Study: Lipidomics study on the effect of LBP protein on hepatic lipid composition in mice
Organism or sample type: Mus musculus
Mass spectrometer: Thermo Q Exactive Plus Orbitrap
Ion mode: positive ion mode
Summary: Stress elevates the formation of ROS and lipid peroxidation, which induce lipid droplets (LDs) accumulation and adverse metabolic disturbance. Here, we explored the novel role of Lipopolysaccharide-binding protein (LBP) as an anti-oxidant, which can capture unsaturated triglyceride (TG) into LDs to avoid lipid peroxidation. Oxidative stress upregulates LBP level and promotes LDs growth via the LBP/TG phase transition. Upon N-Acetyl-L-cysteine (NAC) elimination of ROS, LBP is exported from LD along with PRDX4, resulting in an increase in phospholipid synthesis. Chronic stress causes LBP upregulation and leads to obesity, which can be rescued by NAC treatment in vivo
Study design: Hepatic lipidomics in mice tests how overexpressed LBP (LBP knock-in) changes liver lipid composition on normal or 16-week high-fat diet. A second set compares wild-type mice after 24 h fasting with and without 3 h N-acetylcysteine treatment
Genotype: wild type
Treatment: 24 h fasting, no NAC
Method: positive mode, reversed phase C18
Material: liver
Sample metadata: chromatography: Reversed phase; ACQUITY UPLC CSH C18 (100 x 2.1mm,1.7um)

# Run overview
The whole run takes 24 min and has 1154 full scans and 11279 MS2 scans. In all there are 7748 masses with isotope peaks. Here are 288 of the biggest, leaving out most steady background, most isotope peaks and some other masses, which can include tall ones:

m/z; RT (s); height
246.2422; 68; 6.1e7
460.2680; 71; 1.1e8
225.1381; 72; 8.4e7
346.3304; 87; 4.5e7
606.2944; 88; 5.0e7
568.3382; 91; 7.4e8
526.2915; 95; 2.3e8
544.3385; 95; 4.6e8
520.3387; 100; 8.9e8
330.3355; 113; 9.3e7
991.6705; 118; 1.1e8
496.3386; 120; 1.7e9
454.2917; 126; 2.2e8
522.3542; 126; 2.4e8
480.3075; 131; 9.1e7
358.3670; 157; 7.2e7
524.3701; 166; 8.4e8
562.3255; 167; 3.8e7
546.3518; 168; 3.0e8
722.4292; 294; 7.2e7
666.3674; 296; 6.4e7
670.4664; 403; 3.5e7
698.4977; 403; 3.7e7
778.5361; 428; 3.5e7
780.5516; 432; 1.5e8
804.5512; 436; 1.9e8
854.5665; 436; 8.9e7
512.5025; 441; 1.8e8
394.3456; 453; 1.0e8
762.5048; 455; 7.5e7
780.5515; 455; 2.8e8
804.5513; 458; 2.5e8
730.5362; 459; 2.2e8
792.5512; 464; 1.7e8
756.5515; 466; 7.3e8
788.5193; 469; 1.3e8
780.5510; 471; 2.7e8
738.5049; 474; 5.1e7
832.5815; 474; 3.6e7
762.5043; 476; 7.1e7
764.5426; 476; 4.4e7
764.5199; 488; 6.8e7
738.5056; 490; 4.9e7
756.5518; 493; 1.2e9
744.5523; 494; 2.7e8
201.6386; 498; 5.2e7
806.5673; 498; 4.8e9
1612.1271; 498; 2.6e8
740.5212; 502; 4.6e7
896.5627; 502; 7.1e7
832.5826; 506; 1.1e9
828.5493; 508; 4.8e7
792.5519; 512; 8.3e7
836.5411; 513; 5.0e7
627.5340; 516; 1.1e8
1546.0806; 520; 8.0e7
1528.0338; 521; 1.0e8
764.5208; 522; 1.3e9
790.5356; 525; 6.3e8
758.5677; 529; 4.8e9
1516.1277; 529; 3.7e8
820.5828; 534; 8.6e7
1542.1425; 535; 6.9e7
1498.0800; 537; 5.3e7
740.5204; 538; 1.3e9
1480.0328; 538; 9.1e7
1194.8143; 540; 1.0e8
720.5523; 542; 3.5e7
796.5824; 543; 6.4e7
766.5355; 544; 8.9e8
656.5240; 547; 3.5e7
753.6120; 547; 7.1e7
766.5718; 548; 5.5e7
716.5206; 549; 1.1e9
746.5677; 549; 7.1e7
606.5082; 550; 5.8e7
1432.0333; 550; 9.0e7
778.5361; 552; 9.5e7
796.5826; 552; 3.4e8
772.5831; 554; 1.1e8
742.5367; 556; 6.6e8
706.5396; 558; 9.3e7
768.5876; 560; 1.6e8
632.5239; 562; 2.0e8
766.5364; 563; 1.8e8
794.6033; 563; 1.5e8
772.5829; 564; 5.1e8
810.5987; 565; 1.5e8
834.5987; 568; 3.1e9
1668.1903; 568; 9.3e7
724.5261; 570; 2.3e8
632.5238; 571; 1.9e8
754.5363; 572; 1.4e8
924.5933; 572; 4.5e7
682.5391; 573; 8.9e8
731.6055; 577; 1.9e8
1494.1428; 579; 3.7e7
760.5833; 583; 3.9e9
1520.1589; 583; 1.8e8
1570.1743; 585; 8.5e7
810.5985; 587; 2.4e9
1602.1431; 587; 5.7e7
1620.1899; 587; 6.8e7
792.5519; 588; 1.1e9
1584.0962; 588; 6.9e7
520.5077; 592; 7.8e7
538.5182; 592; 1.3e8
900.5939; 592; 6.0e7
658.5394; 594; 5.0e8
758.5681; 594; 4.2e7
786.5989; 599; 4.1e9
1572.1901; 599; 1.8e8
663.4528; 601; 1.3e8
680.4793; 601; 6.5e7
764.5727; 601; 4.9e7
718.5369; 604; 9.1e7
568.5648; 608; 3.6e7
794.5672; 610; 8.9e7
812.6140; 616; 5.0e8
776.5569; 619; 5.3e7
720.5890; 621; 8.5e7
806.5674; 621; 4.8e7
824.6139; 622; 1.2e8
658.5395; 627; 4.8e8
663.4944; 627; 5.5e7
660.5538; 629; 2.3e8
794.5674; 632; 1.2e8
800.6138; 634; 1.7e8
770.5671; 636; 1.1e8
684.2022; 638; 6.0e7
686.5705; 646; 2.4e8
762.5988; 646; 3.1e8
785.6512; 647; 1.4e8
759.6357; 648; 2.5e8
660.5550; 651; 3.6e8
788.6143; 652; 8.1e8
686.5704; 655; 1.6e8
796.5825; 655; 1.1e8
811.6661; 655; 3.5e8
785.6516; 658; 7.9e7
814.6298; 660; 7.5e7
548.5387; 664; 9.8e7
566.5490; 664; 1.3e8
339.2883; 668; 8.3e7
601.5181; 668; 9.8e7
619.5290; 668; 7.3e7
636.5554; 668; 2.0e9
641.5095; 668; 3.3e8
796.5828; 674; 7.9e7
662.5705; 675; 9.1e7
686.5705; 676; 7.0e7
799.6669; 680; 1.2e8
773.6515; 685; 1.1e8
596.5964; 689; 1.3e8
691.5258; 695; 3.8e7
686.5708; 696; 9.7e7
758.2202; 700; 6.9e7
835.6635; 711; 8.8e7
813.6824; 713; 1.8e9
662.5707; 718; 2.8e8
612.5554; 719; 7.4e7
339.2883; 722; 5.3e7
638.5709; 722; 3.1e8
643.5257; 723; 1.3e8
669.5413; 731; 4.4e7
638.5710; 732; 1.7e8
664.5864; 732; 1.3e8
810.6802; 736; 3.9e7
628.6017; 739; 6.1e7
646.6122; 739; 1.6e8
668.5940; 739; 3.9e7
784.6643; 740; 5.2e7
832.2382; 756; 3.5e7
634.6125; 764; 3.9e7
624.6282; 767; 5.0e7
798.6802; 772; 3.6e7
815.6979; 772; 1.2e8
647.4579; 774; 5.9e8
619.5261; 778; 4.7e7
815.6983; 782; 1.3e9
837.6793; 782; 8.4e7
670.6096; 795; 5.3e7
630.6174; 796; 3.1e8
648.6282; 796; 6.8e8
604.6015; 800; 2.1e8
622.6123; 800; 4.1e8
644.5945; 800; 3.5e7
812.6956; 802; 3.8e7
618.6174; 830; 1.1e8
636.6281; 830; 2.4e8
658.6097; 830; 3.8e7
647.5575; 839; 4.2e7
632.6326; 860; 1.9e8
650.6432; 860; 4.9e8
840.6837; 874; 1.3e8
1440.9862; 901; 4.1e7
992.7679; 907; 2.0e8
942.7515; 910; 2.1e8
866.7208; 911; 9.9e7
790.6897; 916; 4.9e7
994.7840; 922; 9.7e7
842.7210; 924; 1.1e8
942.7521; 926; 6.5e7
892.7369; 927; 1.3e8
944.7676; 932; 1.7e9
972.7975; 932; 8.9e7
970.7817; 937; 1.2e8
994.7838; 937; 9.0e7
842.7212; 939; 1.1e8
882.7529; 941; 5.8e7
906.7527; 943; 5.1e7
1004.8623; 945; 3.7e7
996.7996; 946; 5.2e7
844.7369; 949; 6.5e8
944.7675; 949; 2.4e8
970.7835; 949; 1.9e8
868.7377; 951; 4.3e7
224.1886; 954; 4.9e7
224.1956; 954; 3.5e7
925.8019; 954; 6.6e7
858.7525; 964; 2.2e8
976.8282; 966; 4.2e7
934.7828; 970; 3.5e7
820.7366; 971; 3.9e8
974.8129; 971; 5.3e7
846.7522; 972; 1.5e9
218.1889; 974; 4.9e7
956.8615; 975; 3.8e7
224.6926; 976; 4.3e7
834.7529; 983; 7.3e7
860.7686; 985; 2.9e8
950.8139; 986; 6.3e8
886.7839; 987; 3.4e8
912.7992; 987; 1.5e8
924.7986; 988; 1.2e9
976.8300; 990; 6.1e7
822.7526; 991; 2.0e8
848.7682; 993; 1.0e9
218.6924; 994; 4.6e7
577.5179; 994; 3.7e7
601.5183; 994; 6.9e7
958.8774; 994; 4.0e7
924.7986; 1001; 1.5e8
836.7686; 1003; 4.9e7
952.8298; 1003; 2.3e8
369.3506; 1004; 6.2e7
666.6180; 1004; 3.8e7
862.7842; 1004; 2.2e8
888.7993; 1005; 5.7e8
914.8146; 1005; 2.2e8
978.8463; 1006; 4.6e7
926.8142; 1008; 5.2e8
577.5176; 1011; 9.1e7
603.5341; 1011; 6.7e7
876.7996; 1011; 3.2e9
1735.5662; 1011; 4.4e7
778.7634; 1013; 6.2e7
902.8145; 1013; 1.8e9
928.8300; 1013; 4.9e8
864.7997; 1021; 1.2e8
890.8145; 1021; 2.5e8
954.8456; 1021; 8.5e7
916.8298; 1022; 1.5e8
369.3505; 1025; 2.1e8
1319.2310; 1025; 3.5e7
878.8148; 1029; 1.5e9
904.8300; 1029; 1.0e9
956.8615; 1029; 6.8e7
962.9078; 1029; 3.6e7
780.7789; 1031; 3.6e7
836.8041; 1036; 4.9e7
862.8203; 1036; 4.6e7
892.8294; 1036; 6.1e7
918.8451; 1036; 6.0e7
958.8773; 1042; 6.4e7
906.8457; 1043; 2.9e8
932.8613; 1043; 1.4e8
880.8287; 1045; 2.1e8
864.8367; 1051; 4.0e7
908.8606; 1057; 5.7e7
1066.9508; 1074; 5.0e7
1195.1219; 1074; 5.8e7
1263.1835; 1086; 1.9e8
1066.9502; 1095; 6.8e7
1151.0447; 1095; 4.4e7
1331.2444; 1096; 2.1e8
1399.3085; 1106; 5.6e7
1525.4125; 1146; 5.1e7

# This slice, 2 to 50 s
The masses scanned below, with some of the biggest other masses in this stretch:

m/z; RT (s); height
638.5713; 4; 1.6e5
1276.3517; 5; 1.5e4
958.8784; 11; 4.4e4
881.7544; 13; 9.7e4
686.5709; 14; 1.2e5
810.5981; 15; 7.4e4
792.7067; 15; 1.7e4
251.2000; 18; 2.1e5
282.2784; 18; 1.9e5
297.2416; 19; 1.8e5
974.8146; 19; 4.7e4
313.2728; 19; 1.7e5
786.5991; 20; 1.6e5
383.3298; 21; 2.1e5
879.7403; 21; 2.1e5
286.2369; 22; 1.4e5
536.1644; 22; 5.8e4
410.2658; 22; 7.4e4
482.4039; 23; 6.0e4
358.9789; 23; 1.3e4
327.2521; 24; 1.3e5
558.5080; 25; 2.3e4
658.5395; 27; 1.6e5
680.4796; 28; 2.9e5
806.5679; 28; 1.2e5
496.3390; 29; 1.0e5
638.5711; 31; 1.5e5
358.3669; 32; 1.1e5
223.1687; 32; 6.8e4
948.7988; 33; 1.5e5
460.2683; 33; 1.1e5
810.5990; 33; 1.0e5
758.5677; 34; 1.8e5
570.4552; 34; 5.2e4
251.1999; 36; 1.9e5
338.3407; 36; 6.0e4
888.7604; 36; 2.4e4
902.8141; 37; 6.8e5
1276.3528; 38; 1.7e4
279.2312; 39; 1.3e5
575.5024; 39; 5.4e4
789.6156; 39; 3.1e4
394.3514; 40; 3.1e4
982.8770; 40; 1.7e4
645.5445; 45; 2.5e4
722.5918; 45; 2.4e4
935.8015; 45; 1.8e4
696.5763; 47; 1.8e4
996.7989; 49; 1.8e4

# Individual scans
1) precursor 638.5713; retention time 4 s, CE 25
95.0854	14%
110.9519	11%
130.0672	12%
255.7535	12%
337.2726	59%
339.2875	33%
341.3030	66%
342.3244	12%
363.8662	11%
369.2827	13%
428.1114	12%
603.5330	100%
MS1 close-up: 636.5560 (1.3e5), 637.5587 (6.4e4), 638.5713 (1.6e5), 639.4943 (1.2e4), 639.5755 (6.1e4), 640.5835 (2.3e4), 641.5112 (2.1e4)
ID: Level 3: DG 36:2 | C39H72O5 | [M+NH4]+. Sum composition; the individual chains are not resolved.
Fragment ions:
95.0854 C7H11+
337.2726 C21H37O3+
603.5330 C39H71O4+ (loss of H2O + NH3)

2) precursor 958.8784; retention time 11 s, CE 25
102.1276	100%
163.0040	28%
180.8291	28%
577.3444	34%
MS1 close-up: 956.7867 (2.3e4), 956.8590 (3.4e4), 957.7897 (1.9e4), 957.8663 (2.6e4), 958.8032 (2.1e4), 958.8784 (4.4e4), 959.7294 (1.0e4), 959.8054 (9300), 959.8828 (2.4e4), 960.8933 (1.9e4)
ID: Ion formula probably C61H116NO6+.

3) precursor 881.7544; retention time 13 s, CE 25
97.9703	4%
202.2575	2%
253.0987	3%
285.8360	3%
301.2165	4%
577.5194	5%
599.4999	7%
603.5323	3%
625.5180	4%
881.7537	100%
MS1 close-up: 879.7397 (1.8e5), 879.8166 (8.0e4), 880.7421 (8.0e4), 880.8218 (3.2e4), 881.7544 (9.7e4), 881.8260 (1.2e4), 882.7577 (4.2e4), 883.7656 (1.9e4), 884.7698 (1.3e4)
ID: C55H102NaO6+; most likely C55H102O6 as [M+Na]+. No structure assigned. Likely class: Glycerolipids.
Fragment ions:
301.2165 C20H29O2+
599.4999 C37H68NaO4+
603.5323 C37H72NaO4+
625.5180 C39H70NaO4+
881.7537 C55H102NaO6+ precursor

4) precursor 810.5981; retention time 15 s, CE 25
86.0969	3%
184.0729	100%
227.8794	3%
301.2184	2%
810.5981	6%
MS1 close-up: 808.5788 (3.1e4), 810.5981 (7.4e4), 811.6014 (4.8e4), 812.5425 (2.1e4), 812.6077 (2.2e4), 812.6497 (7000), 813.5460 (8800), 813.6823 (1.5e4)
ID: Level 3: PC 38:4 | C46H84NO8P | [M+H]+.
Fragment ions:
184.0729 C5H15NO4P+
810.5981 C46H85NO8P+ precursor

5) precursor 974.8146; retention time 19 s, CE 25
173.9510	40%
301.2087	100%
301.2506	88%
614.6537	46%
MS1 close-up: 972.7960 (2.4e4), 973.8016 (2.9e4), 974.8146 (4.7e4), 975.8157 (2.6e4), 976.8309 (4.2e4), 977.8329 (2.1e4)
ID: Ion formula probably C63H108NO6+.

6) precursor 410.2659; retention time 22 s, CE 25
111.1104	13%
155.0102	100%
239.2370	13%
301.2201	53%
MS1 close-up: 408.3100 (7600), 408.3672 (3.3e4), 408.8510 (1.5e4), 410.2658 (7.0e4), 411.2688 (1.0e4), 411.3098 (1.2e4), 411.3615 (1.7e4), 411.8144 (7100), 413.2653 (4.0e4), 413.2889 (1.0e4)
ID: Ion formula probably C19H41NO6P+.
Fragment ions:
155.0102 C3H8O5P+
239.2370 C16H31O+

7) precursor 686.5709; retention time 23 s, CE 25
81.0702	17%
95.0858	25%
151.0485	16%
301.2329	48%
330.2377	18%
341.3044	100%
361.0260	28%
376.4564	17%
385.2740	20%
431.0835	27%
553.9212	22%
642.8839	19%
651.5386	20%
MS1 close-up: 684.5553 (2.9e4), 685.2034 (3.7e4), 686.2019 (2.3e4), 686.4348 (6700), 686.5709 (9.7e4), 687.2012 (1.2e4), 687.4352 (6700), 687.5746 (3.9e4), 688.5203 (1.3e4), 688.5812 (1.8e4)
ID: Level 3: DG 18:0_22:6 | C43H72O5 | [M+NH4]+. Double-bond positions are not determined.
Fragment ions:
81.0702 C6H9+
95.0858 C7H11+
341.3044 C21H41O3+
385.2740 C25H37O3+
651.5386 C43H71O4+ (loss of H2O + NH3)

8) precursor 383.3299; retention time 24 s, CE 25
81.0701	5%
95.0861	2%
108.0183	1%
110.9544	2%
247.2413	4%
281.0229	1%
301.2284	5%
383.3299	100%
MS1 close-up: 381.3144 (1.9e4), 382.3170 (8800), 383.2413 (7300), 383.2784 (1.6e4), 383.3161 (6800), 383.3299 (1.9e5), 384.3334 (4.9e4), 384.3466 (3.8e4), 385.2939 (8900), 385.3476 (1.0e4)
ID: Ion formula C27H43O+; adduct and structure open.
Candidates, with the chance of each:
3,5-cholestadien-7-one, CC(C)CCCC(C)C1CCC2C3C(=O)C=C4C=CCCC4(C)C3CCC12C as [M+H]+: 0.19
CC(C)CCCC(C)C1CCC2C3CCC4=CC(=O)C=CC4(C)C3CCC12C as [M+H]+: 0.06
CC(C)CCCC(C)C1CCC2C3C(C=O)=C4C=CCCC4(C)C3CCC12C as [M+H]+: 0.05
7-Oxocholesterol, CC(C)CCCC(C)C1CCC2C3C(=O)C=C4CC(O)CCC4(C)C3CCC12C as [M+H-H2O]+: 0.05
other: 0.65
Fragment ions:
81.0701 C6H9+
95.0861 C7H11+
247.2413 C18H31+
383.3299 C27H43O+ precursor

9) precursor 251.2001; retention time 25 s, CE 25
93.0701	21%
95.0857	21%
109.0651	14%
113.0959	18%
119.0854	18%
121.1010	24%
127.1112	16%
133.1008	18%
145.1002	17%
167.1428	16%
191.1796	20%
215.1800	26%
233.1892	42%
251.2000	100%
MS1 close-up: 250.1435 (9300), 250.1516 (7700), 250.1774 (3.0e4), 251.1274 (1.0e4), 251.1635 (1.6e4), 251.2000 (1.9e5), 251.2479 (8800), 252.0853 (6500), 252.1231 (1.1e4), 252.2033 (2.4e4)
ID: Ion formula C16H27O2+; adduct and structure open.
Candidates for C16H26O2 [M+H]+, with the chance of each:
Sclareolide, CC1(C)CCCC2(C)C1CCC1(C)OC(=O)CC12: 0.05
other: 0.95
Fragment ions:
93.0701 C7H9+
95.0857 C7H11+
109.0651 C7H9O+
113.0959 C7H13O+
119.0854 C9H11+
121.1010 C9H13+
127.1112 C8H15O+
133.1008 C10H13+
167.1428 C11H19O+ (loss of C5H8O)
191.1796 C14H23+ (loss of C2H4O2)
215.1800 C16H23+ (loss of 2 H2O)
251.2000 C16H27O2+ precursor

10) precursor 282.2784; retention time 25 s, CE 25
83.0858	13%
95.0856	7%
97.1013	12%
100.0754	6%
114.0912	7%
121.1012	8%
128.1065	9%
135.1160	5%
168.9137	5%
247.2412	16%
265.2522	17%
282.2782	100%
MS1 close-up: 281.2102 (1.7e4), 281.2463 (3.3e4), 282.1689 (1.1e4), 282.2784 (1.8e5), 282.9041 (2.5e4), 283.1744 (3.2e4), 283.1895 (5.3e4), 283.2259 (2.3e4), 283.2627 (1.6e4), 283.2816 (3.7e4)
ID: C18H36NO+; most likely C18H35NO as [M+H]+. No structure assigned. Likely class: Fatty Acyls.
Fragment ions:
83.0858 C6H11+
95.0856 C7H11+
97.1013 C7H13+
100.0754 C5H10NO+
114.0912 C6H12NO+
121.1012 C9H13+
128.1065 C7H14NO+
265.2522 C18H33O+ (loss of NH3)
282.2782 C18H36NO+ precursor

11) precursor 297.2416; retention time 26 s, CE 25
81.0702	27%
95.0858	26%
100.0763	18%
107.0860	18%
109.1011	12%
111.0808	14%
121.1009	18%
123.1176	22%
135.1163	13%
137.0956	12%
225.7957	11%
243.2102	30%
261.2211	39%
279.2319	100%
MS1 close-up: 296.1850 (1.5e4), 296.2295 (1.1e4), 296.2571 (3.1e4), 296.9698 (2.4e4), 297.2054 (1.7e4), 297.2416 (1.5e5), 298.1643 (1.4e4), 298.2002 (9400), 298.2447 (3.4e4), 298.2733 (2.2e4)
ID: Ion formula C18H33O3+; adduct and structure open.
Fragment ions:
81.0702 C6H9+
95.0858 C7H11+
107.0860 C8H11+
109.1011 C8H13+
111.0808 C7H11O+
121.1009 C9H13+
123.1176 C9H15+
135.1163 C10H15+
137.0956 C9H13O+
243.2102 C18H27+ (loss of 3 H2O)
261.2211 C18H29O+ (loss of 2 H2O)
279.2319 C18H31O2+ (loss of H2O)

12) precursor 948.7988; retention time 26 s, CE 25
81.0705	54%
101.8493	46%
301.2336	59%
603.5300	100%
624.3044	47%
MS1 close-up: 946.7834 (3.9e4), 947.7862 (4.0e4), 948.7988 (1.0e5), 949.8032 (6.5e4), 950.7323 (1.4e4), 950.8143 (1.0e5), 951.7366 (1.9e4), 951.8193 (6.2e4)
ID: Ion formula probably C61H106NO6+.

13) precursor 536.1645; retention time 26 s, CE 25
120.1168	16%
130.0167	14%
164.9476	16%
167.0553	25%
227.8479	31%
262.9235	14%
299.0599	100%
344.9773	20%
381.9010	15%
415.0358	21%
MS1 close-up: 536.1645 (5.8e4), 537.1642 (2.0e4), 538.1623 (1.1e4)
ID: Likely siloxane background ion.

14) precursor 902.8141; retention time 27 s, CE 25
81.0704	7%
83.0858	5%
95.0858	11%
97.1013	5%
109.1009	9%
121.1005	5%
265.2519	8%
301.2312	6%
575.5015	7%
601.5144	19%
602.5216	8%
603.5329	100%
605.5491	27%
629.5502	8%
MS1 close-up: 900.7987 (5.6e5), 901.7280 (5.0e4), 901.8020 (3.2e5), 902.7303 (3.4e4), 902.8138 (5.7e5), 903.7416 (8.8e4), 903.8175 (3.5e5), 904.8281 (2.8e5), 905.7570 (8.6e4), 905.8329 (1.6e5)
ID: [M+NH4]+ of TG 54:3, C57H104O6 (rule-based lipid annotation). Only the total of carbons and double bonds is known.
Fragment ions:
81.0704 C6H9+
83.0858 C6H11+
95.0858 C7H11+
97.1013 C7H13+
109.1009 C8H13+
121.1005 C9H13+
265.2519 C18H33O+
603.5329 C39H71O4+
605.5491 C39H73O4+
629.5502 C41H73O4+

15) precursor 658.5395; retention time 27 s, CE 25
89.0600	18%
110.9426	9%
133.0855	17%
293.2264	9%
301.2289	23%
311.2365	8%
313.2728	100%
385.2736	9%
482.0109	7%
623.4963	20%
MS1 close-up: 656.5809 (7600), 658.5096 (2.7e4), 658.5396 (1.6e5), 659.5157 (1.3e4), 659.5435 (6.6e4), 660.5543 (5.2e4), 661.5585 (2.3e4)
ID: C41H72NO5+; most likely C41H68O5 as [M+NH4]+. No structure assigned.
Fragment ions:
293.2264 C22H29+
311.2365 C22H31O+
313.2728 C19H37O3+
385.2736 C25H37O3+

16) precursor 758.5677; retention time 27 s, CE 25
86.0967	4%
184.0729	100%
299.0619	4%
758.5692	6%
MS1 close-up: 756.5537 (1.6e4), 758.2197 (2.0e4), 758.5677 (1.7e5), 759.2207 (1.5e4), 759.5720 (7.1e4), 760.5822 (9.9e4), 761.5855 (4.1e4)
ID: [M+H]+ of PC 34:2, C42H80NO8P (rule-based lipid annotation).
Fragment ions:
184.0729 C5H15NO4P+
758.5692 C42H81NO8P+ precursor

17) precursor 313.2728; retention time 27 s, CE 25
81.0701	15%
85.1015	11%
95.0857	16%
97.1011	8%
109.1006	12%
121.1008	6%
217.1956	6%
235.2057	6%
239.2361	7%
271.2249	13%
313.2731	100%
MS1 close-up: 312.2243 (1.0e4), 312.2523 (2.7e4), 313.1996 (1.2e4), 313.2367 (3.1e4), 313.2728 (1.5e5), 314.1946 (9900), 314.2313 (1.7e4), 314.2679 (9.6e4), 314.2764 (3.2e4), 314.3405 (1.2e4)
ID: Ion formula C19H37O3+; adduct and structure open. May be an in-source fragment.
Fragment ions:
81.0701 C6H9+
85.1015 C6H13+
95.0857 C7H11+
97.1011 C7H13+
109.1006 C8H13+
121.1008 C9H13+
217.1956 C16H25+
235.2057 C16H27O+
313.2731 C19H37O3+ precursor

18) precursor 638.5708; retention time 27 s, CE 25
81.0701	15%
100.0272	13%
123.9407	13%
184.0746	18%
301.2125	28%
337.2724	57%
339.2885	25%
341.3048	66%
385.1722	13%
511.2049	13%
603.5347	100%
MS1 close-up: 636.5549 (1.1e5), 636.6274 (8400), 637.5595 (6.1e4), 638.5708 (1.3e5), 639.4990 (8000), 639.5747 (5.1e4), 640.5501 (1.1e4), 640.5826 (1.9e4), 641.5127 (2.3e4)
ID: Lipid: DG 36:2 (C39H72O5, [M+NH4]+).
Fragment ions:
81.0701 C6H9+
339.2885 C21H39O3+
341.3048 C21H41O3+
603.5347 C39H71O4+ (loss of H2O + NH3)

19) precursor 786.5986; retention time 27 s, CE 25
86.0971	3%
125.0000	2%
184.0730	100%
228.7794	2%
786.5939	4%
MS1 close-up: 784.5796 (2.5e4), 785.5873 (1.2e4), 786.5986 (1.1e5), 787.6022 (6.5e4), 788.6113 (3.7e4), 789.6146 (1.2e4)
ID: Ion formula C44H85NO8P+; adduct and structure open.
Fragment ions:
184.0730 C5H15NO4P+
786.5939 C44H85NO8P+ precursor

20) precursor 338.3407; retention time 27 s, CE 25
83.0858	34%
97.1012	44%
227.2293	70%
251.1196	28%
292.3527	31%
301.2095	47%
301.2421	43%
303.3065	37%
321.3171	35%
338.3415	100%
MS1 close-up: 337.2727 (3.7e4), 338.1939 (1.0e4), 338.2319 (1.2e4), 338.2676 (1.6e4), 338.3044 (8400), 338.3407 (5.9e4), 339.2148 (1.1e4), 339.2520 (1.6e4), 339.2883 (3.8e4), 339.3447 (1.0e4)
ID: Ion formula probably C22H44NO+.

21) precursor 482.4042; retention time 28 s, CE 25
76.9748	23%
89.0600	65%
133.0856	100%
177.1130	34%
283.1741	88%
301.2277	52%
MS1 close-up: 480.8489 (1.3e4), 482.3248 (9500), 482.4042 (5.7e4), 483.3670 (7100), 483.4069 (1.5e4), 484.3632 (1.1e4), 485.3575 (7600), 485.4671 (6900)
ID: C25H56NO7+; most likely C25H52O7 as [M+NH4]+. No structure assigned.
Candidates for C25H52O7 [M+NH4]+, with the chance of each:
CCCCCCCCCCCCCOCCOCCOCCOCCOCCOCCO: 0.28
CCCCCCCCCCCC(C)OCCOCCOCCOCCOCCOCCO (in silico): 0.06
other: 0.66

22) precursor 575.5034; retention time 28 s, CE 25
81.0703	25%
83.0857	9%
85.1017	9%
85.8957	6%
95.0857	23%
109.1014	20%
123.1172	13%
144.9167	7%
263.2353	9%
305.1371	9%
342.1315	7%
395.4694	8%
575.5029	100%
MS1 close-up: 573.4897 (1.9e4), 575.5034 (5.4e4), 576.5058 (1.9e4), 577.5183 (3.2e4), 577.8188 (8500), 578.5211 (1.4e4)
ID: Ion formula probably C37H67O4+.
Fragment ions:
81.0703 C6H9+
83.0857 C6H11+
85.1017 C6H13+
95.0857 C7H11+
109.1014 C8H13+
123.1172 C9H15+
575.5029 C37H67O4+ precursor

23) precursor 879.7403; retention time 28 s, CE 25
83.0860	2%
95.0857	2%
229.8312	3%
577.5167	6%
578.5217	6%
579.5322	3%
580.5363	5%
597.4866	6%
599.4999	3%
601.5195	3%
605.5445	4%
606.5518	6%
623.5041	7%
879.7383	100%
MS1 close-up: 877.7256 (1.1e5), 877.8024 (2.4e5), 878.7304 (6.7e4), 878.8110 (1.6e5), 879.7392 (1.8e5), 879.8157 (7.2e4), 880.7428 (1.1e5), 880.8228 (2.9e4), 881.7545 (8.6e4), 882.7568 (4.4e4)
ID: C55H100NaO6+; most likely C55H100O6 as [M+Na]+. No structure assigned. Likely class: Glycerolipids. A better scan would help confirm this.
Fragment ions:
83.0860 C6H11+
95.0857 C7H11+
577.5167 C35H70NaO4+
579.5322 C35H72NaO4+
599.4999 C37H68NaO4+
623.5041 C39H68NaO4+
879.7383 C55H100NaO6+ precursor

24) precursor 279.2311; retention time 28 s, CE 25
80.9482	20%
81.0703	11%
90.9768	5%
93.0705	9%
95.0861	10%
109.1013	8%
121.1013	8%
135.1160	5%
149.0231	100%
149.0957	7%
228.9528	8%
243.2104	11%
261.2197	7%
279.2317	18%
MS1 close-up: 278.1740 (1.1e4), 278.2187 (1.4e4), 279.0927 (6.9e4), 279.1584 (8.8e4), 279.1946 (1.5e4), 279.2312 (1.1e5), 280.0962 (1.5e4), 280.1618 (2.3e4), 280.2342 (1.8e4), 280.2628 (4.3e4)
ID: Ion formula C18H31O2+; adduct and structure open. The spectrum may be mixed.

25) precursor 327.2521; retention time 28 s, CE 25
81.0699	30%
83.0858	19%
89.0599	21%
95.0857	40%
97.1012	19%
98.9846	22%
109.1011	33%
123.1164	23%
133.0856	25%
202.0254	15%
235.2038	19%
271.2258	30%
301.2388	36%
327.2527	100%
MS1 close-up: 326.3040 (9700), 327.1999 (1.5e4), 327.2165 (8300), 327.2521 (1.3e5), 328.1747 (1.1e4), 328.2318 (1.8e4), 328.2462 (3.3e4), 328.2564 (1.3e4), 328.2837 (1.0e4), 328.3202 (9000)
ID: Ion formula probably C19H35O4+.
Fragment ions:
81.0699 C6H9+
83.0858 C6H11+
95.0857 C7H11+
97.1012 C7H13+
109.1011 C8H13+
123.1164 C9H15+
301.2388 C17H33O4+ (loss of C2H2)
327.2527 C19H35O4+ precursor

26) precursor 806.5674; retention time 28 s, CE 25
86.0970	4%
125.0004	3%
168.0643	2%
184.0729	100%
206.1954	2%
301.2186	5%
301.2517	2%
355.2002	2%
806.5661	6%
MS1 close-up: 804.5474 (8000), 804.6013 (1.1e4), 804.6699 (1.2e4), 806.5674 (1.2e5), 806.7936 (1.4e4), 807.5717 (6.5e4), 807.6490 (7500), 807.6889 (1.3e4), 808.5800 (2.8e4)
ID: PC 38:6, C46H80NO8P, [M+H]+; phosphatidylcholine by its class-specific fragments. Sum composition; the individual chains are not resolved.
Fragment ions:
86.0970 C5H12N+
184.0729 C5H15NO4P+
806.5661 C46H81NO8P+ precursor

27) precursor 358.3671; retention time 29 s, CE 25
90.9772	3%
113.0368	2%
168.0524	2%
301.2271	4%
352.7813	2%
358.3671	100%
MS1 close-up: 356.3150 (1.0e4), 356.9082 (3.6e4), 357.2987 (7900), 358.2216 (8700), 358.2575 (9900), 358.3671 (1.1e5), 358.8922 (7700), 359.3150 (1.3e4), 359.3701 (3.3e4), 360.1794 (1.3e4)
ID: Ion formula probably C22H48NO2+.

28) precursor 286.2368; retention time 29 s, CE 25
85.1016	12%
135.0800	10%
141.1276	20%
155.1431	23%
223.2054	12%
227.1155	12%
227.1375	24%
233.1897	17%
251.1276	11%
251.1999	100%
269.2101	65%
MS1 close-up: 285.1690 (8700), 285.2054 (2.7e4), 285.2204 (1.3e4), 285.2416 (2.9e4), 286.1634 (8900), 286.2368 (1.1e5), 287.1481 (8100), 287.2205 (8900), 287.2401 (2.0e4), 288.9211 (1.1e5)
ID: C16H32NO3+; most likely C16H28O3 as [M+NH4]+. No structure assigned.
Fragment ions:
85.1016 C6H13+
135.0800 C9H11O+
141.1276 C9H17O+
155.1431 C10H19O+
223.2054 C15H27O+ (loss of CH5NO2)
233.1897 C16H25O+ (loss of 2 H2O + NH3)
251.1999 C16H27O2+ (loss of H2O + NH3)

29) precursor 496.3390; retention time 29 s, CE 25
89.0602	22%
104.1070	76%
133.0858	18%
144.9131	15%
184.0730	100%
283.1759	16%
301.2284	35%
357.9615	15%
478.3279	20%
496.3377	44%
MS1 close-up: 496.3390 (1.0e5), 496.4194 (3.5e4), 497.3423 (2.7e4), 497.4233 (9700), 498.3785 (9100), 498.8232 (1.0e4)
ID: Level 3: LPC 16:0 | C24H50NO7P | [M+H]+.
Fragment ions:
104.1070 C5H14NO+
184.0730 C5H15NO4P+
478.3279 C24H49NO6P+ (loss of H2O)
496.3377 C24H51NO7P+ precursor

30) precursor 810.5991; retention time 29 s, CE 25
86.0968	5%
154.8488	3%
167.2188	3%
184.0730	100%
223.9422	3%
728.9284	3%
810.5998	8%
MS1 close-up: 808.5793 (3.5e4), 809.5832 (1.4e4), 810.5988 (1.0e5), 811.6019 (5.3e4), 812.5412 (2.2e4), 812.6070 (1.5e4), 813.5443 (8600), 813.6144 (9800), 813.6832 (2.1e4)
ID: phosphatidylcholine; PC 38:4; C46H84NO8P; [M+H]+. Only the total of carbons and double bonds is known.
Fragment ions:
86.0968 C5H12N+
184.0730 C5H15NO4P+
810.5998 C46H85NO8P+ precursor

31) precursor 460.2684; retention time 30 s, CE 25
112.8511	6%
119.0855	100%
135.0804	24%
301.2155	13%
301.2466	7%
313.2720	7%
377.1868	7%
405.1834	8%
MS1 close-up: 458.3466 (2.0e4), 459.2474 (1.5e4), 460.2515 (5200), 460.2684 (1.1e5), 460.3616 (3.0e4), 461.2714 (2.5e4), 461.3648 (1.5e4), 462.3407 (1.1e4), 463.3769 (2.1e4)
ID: Ion formula probably C26H38NO6+. A better scan would help confirm this.
Fragment ions:
119.0855 C9H11+
135.0804 C9H11O+
301.2155 C20H29O2+

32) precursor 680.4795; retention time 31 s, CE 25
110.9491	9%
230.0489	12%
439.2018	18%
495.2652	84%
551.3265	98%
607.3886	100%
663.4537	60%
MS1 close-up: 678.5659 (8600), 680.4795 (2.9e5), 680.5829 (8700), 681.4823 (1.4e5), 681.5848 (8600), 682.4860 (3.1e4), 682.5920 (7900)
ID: Ion formula C42H67NO4P+; adduct and structure open.

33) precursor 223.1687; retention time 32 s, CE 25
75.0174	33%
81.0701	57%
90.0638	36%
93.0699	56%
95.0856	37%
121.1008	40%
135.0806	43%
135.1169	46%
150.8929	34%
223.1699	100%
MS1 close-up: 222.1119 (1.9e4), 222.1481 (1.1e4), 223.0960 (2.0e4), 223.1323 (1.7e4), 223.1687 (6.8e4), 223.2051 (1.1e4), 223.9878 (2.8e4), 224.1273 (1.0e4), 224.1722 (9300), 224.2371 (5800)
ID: Ion formula C14H23O2+; adduct and structure open.
Candidates for C14H22O2 [M+H]+, with the chance of each:
ethyl (E)-3-(2,6,6-trimethylcyclohexen-1-yl)prop-2-enoate, CCOC(=O)C=CC1=C(C)CCCC1(C)C: 0.16
(4-prop-1-en-2-ylcyclohexen-1-yl)methyl 2-methylpropanoate, C=C(C)C1CC=C(COC(=O)C(C)C)CC1: 0.07
CC12CCC3C(CC3(C)C)C(C)(C1)OC2=O: 0.06
other: 0.71
Fragment ions:
81.0701 C6H9+
93.0699 C7H9+
95.0856 C7H11+
121.1008 C9H13+
135.0806 C9H11O+ (loss of C5H12O)
135.1169 C10H15+ (loss of C4H8O2)
223.1699 C14H23O2+ precursor

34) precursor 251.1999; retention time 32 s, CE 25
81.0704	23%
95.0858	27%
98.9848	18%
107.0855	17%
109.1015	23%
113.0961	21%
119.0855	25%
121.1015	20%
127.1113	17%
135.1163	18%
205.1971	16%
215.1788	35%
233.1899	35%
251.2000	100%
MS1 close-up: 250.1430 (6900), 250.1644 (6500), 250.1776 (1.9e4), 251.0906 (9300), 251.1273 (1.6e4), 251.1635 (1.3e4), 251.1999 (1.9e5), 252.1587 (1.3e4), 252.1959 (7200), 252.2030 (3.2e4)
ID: Ion formula C16H27O2+; adduct and structure open.
Fragment ions:
81.0704 C6H9+
95.0858 C7H11+
107.0855 C8H11+
109.1015 C8H13+
113.0961 C7H13O+
119.0855 C9H11+
121.1015 C9H13+
127.1113 C8H15O+
135.1163 C10H15+
215.1788 C16H23+ (loss of 2 H2O)
233.1899 C16H25O+ (loss of H2O)
251.2000 C16H27O2+ precursor

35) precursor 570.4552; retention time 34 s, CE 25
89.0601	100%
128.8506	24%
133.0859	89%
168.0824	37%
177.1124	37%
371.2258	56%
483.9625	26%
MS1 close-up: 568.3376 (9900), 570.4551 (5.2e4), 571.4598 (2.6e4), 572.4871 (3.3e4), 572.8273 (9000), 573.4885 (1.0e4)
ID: C29H64NO9+; most likely C29H60O9 as [M+NH4]+. No structure assigned. Likely class: Organooxygen compounds.
Candidates for C29H60O9 [M+NH4]+, with the chance of each:
CCCCCCCCCCCC(C)OCCOCCOCCOCCOCCOCCOCCOCCO: 0.26
CCCCCCCCCCCCCOCCOCCOCCOCCOCCOCCOCCOCCO: 0.14
CCCCCCCCCCC(CC)OCCOCCOCCOCCOCCOCCOCCOCCO (in silico): 0.04
CCCCCCC(CCCCCC)OCCOCCOCCOCCOCCOCCOCCOCCO (in silico): 0.03
other: 0.53
Fragment ions:
89.0601 C4H9O2+
133.0859 C6H13O3+
177.1124 C8H17O4+

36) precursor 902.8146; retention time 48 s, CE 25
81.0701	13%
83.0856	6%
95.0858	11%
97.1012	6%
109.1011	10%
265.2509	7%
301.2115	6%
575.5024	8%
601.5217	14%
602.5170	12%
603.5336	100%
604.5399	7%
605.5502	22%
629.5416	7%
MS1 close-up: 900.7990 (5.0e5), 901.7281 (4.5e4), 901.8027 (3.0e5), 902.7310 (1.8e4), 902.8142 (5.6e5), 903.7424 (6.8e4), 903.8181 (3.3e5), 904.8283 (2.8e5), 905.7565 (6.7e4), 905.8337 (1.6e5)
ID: triacylglycerol; TG 54:3; C57H104O6; [M+NH4]+. Only the total of carbons and double bonds is known.
Fragment ions:
81.0701 C6H9+
83.0856 C6H11+
95.0858 C7H11+
97.1012 C7H13+
109.1011 C8H13+
575.5024 C37H67O4+
601.5217 C39H69O4+
602.5170 C38H68NO4+
603.5336 C39H71O4+
605.5502 C39H73O4+

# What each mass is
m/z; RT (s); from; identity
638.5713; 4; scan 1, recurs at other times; DG 36:2, C39H72O5 [M+NH4]+ (perhaps background, or a peak's tail)
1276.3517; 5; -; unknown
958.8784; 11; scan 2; tentatively C61H116NO6+
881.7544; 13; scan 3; probably C55H102O6 [M+Na]+
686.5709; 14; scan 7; DG 18:0_22:6, C43H72O5 [M+NH4]+
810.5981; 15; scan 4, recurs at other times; PC 38:4, C46H84NO8P [M+H]+ (perhaps background, or a peak's tail)
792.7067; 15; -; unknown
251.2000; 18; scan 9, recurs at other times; C16H27O2+ (perhaps background, or a peak's tail)
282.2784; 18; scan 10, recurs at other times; probably C18H35NO [M+H]+ (perhaps background, or a peak's tail)
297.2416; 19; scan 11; C18H33O3+
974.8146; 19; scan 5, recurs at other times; tentatively C63H108NO6+ (perhaps background, or a peak's tail)
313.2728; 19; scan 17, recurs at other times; C19H37O3+ (perhaps background, or a peak's tail)
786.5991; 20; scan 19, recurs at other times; C44H85NO8P+ (perhaps background, or a peak's tail)
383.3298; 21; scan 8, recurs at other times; C27H43O+ (perhaps background, or a peak's tail)
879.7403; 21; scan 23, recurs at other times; probably C55H100O6 [M+Na]+ (perhaps background, or a peak's tail)
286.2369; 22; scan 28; probably C16H28O3 [M+NH4]+
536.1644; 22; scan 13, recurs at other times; probably a siloxane background ion (perhaps background, or a peak's tail)
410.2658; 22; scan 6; tentatively C19H41NO6P+
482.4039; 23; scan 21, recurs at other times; probably C25H52O7 [M+NH4]+ (perhaps background, or a peak's tail)
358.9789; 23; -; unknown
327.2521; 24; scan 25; tentatively C19H35O4+
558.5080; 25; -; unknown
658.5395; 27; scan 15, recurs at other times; probably C41H68O5 [M+NH4]+ (perhaps background, or a peak's tail)
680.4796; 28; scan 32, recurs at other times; probably C42H67NO4P+ (perhaps background, or a peak's tail)
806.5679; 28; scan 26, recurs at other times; PC 38:6, C46H80NO8P [M+H]+ (perhaps background, or a peak's tail)
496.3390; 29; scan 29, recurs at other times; LPC 16:0, C24H50NO7P [M+H]+ (perhaps background, or a peak's tail)
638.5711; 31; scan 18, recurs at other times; DG 36:2, C39H72O5 [M+NH4]+ (perhaps background, or a peak's tail)
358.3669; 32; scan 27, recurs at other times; tentatively C22H48NO2+ (perhaps background, or a peak's tail)
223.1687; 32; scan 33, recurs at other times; C14H23O2+ (perhaps background, or a peak's tail)
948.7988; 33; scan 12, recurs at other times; tentatively C61H106NO6+ (perhaps background, or a peak's tail)
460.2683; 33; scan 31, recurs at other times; tentatively C26H38NO6+ (perhaps background, or a peak's tail)
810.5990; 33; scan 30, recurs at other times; PC 38:4, C46H84NO8P [M+H]+ (perhaps background, or a peak's tail)
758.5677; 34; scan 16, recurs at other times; PC 34:2, C42H80NO8P [M+H]+ (perhaps background, or a peak's tail)
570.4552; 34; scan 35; probably C29H60O9 [M+NH4]+
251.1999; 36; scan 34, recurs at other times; C16H27O2+ (perhaps background, or a peak's tail)
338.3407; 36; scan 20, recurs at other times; tentatively C22H44NO+ (perhaps background, or a peak's tail)
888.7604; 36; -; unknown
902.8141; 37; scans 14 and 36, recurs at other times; TG 54:3, C57H104O6 [M+NH4]+ (perhaps background, or a peak's tail)
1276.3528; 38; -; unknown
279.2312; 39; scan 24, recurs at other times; probably C18H31O2+ (the spectrum may be mixed) (perhaps background, or a peak's tail)
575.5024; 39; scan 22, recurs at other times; tentatively C37H67O4+ (perhaps background, or a peak's tail)
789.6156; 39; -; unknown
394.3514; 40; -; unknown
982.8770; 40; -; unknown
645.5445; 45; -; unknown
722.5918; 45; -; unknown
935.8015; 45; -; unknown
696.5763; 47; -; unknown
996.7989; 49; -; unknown